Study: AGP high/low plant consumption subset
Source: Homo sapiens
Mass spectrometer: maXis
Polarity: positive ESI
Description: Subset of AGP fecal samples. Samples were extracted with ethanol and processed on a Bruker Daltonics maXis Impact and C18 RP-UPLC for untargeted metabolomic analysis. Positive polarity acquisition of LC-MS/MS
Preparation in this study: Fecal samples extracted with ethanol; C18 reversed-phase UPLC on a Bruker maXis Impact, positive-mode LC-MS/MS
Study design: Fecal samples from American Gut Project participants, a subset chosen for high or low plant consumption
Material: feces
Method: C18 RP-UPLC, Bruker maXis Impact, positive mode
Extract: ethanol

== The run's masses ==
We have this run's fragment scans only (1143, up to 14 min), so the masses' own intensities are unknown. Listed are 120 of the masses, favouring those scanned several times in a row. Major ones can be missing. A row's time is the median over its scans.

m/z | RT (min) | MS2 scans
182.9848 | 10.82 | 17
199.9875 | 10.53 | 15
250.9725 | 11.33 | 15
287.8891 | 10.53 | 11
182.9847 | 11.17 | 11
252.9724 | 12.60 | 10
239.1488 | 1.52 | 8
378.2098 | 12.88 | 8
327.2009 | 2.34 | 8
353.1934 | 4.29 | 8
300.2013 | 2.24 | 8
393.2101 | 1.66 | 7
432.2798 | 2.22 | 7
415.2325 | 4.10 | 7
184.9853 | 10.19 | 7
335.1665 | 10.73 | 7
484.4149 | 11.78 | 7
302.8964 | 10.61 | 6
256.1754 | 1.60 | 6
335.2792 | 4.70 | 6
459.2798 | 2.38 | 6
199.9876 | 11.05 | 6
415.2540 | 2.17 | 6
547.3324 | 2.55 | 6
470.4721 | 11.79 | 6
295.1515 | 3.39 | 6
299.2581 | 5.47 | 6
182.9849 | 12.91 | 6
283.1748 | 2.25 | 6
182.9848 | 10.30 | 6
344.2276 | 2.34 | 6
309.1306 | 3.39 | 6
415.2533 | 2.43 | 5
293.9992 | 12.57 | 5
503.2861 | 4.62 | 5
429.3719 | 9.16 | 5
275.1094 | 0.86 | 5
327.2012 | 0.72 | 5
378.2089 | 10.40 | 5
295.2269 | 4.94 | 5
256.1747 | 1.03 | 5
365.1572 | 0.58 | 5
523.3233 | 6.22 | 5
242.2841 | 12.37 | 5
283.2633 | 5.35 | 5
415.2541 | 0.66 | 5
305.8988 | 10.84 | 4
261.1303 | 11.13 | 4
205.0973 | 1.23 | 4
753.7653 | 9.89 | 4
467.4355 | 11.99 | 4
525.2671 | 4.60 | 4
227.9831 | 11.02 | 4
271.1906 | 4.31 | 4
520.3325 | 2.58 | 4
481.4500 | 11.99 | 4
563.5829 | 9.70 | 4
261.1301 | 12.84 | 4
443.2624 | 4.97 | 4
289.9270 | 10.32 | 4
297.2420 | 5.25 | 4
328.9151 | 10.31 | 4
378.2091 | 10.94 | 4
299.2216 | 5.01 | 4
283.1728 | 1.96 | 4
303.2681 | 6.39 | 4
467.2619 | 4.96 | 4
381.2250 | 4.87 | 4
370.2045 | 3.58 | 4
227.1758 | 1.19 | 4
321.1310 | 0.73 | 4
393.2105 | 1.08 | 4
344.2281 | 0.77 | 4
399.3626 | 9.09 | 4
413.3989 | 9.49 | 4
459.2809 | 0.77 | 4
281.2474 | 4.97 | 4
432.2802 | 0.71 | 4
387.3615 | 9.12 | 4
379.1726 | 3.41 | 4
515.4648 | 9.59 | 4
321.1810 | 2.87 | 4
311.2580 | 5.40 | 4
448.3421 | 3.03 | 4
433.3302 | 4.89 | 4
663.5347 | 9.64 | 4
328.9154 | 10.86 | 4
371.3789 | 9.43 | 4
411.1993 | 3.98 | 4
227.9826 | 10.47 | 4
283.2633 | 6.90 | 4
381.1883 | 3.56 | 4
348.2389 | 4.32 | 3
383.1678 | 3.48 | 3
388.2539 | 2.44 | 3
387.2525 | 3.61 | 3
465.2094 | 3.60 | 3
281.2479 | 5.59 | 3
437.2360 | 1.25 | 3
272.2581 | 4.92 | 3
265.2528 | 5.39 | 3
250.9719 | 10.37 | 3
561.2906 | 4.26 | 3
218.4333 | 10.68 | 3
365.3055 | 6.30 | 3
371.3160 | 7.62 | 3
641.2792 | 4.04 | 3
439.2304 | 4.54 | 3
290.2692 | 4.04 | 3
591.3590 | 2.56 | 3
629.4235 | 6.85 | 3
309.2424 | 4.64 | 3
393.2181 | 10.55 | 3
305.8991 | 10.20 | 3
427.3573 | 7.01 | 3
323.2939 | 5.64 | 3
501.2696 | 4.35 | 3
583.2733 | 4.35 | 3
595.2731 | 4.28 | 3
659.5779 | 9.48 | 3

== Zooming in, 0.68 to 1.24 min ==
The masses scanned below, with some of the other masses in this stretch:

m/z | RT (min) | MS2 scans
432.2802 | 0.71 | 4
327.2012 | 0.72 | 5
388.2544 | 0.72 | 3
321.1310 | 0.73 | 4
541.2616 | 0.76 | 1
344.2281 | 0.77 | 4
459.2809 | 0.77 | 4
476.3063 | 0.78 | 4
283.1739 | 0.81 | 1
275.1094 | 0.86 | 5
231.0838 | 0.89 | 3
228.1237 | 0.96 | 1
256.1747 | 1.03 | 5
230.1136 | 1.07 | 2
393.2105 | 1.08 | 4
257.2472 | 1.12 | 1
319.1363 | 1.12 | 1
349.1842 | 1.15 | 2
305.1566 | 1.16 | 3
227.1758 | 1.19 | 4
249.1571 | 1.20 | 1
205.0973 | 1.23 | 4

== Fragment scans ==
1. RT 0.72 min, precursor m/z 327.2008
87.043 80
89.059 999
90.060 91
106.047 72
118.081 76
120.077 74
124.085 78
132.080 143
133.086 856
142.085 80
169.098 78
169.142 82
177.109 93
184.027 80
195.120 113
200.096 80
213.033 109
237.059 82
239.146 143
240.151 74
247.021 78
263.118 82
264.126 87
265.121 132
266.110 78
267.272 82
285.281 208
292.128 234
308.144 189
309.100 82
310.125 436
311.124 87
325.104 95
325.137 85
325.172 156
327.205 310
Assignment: C14H30O8, seen as [M+H]+; assigned to heptaethylene glycol, OCCOCCOCCOCCOCCOCCOCCO.

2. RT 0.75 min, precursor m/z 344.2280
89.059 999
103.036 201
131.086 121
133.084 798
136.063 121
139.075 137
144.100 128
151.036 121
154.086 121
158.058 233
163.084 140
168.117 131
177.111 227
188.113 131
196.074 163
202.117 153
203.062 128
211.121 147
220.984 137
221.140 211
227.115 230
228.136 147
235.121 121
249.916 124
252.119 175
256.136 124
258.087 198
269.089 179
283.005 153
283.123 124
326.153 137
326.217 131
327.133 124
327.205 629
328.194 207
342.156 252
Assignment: Comes out with scan 1, and together they fit one molecule, C14H30O8, as [M+H]+ there and [M+NH4]+ here. So this ion is probably C14H34NO8+.

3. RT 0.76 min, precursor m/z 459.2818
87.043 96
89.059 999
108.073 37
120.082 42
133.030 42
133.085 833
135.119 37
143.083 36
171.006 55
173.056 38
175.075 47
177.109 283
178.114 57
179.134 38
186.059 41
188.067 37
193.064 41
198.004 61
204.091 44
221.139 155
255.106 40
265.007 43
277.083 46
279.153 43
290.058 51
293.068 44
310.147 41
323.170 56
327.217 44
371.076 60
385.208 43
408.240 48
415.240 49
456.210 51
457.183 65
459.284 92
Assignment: [M+H]+ of C20H42O11, probably decaethylene glycol, OCCOCCOCCOCCOCCOCCOCCOCCOCCOCCO. This scan alone may not settle the call. (p = 0.76).
Peaks: 89.059 C4H9O2+; 133.085 C6H13O3+; 175.075 C11H11O2+; 193.064 C14H9O+
Chance of each structure for C20H42O11 [M+H]+: decaethylene glycol, OCCOCCOCCOCCOCCOCCOCCOCCOCCOCCO 0.76; none of these 0.24

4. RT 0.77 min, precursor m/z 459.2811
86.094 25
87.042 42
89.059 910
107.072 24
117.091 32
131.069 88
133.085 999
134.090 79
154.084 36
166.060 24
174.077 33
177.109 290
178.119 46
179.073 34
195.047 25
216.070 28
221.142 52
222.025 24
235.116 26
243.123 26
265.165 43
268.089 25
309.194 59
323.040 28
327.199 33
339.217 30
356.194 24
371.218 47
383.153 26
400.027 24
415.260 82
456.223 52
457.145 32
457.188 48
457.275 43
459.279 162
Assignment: [M+H]+ of C20H42O11, probably decaethylene glycol, OCCOCCOCCOCCOCCOCCOCCOCCOCCOCCO. This scan alone may not settle the call. (p = 0.77).
Peaks: 89.059 C4H9O2+; 131.069 C6H11O3+; 133.085 C6H13O3+; 459.279 precursor
Chance of each structure for C20H42O11 [M+H]+: decaethylene glycol, OCCOCCOCCOCCOCCOCCOCCOCCOCCOCCO 0.77; none of these 0.23

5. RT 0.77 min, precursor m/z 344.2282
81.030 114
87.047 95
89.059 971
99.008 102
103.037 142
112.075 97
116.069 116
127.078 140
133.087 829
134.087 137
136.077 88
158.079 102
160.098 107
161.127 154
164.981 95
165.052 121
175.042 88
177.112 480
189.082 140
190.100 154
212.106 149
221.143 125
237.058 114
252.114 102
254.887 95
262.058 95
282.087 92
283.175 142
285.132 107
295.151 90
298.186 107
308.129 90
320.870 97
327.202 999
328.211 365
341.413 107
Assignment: Comes out with scan 1, and the two masses fit one molecule, C14H30O8, as [M+H]+ there and [M+NH4]+ here. So this ion is probably C14H34NO8+.

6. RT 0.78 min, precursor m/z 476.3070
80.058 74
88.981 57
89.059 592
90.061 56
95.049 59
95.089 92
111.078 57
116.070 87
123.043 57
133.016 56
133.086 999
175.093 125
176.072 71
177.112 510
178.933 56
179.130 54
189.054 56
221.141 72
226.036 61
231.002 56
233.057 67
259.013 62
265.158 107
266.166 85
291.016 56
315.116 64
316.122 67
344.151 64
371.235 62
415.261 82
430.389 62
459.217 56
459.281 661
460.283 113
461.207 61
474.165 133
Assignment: Elutes with scan 3, and the two masses fit one molecule, C20H42O11, as [M+H]+ there and [M+NH4]+ here. [M+NH4]+ of C20H42O11, probably decaethylene glycol, OCCOCCOCCOCCOCCOCCOCCOCCOCCOCCO. (p = 0.83).
Peaks: 89.059 C4H9O2+; 95.049 C6H7O+; 123.043 C7H7O2+; 133.086 C6H13O3+; 177.112 C8H17O4+; 189.054 C11H9O3+
Chance of each structure for C20H42O11 [M+NH4]+: decaethylene glycol, OCCOCCOCCOCCOCCOCCOCCOCCOCCOCCO 0.83; none of these 0.17

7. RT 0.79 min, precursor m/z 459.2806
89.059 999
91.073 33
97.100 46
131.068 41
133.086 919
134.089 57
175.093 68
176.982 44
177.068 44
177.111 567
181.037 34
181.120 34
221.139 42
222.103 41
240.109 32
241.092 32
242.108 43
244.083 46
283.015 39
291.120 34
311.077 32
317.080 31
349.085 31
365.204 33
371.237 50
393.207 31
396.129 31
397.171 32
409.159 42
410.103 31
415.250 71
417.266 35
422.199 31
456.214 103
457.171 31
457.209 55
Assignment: [M+H]+ of C20H42O11, probably decaethylene glycol, OCCOCCOCCOCCOCCOCCOCCOCCOCCOCCO. (p = 0.82). Class: Organooxygen compounds.
Peaks: 89.059 C4H9O2+; 97.100 C7H13+; 133.086 C6H13O3+; 177.068 C14H9+; 177.111 C8H17O4+
Chance of each structure for C20H42O11 [M+H]+: decaethylene glycol, OCCOCCOCCOCCOCCOCCOCCOCCOCCOCCO 0.82; none of these 0.18

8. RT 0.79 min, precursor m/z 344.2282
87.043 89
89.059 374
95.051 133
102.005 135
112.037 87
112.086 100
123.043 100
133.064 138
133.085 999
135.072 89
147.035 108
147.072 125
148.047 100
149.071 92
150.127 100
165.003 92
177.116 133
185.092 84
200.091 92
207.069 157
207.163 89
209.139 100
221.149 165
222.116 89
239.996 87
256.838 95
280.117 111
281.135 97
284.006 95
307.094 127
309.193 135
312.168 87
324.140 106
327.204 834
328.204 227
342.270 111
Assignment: Appears at about the same time as scan 1, and together they fit one molecule, C14H30O8, as [M+H]+ there and [M+NH4]+ here. [M+NH4]+ of C14H30O8; best candidate, uncertain: heptaethylene glycol, OCCOCCOCCOCCOCCOCCOCCO.

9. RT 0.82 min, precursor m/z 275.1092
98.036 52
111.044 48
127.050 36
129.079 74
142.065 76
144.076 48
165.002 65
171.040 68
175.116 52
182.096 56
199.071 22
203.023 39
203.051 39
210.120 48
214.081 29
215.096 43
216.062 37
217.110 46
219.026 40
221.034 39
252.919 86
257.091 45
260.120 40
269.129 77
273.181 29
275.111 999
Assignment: Small ions: 144.076 C5H10N3O2+.

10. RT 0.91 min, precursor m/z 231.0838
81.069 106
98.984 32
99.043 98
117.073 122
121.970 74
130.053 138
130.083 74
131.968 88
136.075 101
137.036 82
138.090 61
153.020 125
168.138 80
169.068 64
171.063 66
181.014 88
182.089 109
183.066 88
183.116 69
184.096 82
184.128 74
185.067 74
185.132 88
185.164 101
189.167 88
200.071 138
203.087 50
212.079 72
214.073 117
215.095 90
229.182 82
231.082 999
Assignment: Mass differences fit CO to 203.087. Small ions: 136.075 C8H10NO+. Often a marker: 136.075 (tyrosine immonium); isomers are possible.

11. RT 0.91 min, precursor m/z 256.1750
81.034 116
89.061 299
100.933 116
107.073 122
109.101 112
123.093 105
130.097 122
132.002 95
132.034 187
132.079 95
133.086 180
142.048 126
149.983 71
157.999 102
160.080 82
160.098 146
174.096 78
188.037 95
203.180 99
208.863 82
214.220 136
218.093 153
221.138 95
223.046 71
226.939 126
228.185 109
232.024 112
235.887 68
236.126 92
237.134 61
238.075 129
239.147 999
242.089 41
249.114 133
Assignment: Ion formula probably C10H26NO6+. This ion alone may not settle the call.

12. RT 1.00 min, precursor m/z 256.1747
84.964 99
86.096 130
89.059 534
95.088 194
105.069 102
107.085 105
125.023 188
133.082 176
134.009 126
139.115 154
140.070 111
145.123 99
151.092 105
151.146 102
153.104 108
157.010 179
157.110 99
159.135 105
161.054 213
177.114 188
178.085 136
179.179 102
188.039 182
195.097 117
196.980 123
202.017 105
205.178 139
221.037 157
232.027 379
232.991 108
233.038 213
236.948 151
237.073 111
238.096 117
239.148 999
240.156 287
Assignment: Mass differences fit NH3 to 239.148. Small ions: 86.096 C5H12N+.

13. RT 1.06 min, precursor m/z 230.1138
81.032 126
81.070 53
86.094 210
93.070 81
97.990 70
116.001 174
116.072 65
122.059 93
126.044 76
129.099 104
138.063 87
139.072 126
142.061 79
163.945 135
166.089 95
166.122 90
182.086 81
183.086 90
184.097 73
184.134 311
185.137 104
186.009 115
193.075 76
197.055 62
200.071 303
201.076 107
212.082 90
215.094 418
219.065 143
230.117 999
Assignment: Small ions: 166.122 C10H16NO+, 93.070 C7H9+, 81.070 C6H9+.

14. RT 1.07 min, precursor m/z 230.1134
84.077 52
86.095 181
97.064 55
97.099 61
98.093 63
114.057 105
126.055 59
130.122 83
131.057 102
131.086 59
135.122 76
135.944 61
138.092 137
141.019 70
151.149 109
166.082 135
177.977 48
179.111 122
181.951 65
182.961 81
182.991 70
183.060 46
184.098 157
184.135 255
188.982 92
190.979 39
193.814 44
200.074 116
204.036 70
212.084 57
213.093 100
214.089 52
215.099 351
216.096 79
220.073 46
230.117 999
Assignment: Small ions: 130.122 C7H16NO+, 126.055 C6H8NO2+.

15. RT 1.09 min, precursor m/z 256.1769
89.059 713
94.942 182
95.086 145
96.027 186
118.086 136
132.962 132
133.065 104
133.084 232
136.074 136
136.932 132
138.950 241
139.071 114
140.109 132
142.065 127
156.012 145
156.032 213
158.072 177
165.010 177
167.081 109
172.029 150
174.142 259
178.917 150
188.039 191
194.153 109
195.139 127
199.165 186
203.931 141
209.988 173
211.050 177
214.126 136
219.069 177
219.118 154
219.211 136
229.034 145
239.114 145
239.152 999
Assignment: Small ions: 167.081 C8H11N2O2+.

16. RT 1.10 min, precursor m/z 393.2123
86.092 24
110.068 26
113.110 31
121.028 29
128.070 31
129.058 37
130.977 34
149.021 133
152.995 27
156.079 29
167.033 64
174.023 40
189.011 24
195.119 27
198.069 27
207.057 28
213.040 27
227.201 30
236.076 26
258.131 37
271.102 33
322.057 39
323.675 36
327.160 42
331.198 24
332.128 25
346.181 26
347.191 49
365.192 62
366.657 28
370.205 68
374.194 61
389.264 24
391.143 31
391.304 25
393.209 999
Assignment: Small ions: 128.070 C6H10NO2+.

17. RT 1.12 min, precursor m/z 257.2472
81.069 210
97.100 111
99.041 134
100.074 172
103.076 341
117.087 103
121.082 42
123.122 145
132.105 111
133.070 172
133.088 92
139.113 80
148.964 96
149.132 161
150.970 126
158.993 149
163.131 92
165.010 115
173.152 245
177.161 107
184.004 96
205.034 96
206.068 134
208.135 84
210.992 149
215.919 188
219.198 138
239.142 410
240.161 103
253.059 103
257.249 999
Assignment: Small ions: 97.100 C7H13+.

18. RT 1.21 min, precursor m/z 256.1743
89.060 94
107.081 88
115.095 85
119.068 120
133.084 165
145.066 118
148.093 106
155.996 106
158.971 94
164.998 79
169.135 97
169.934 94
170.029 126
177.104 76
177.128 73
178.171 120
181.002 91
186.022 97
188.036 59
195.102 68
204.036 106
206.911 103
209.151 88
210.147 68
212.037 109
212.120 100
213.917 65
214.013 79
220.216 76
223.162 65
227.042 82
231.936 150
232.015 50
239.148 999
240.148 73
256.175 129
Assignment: Mass differences fit NH3 to 239.148. Small ions: 107.081 C3H11N2O2+.

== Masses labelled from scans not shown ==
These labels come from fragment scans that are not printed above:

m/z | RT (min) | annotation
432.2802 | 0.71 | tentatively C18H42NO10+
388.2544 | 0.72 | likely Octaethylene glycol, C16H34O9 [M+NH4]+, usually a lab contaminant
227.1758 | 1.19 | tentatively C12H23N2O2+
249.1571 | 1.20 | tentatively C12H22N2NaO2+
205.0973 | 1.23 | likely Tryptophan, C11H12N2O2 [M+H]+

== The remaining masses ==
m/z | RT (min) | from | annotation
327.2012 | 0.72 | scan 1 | likely heptaethylene glycol, C14H30O8 [M+H]+, usually a lab contaminant
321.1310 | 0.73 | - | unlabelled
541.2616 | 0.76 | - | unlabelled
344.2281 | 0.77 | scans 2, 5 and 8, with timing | probably [M+NH4]+ of the molecule that gives 327.2012 (likely heptaethylene glycol), usually a lab contaminant
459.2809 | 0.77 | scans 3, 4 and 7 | likely decaethylene glycol, C20H42O11 [M+H]+, usually a lab contaminant
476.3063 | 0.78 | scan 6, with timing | probably [M+NH4]+ of the molecule that gives 459.2809 (likely decaethylene glycol), usually a lab contaminant
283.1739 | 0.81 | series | probably a PEG-type polymer or detergent, one of a series with steps of C2H4O
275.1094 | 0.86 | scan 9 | unlabelled
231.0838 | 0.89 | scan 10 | unlabelled
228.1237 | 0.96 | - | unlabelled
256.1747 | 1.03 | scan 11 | tentatively C10H26NO6+
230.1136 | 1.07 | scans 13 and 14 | unlabelled
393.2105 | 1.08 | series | probably a PEG-type polymer or detergent, one of a series with steps of C2H4O
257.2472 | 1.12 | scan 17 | unlabelled
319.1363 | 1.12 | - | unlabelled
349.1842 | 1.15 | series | probably a PEG-type polymer or detergent, one of a series with steps of C2H4O
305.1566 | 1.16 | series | probably a PEG-type polymer or detergent, one of a series with steps of C2H4O

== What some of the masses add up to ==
- At 0.72 min, 2 masses probably come from one molecule, likely heptaethylene glycol (C14H30O8), usually a lab contaminant: 327.2012 [M+H]+ and 344.2281 [M+NH4]+.
- At 0.77 min, 2 masses probably come from one molecule, likely decaethylene glycol (C20H42O11), usually a lab contaminant: 459.2809 [M+H]+ and 476.3063 [M+NH4]+.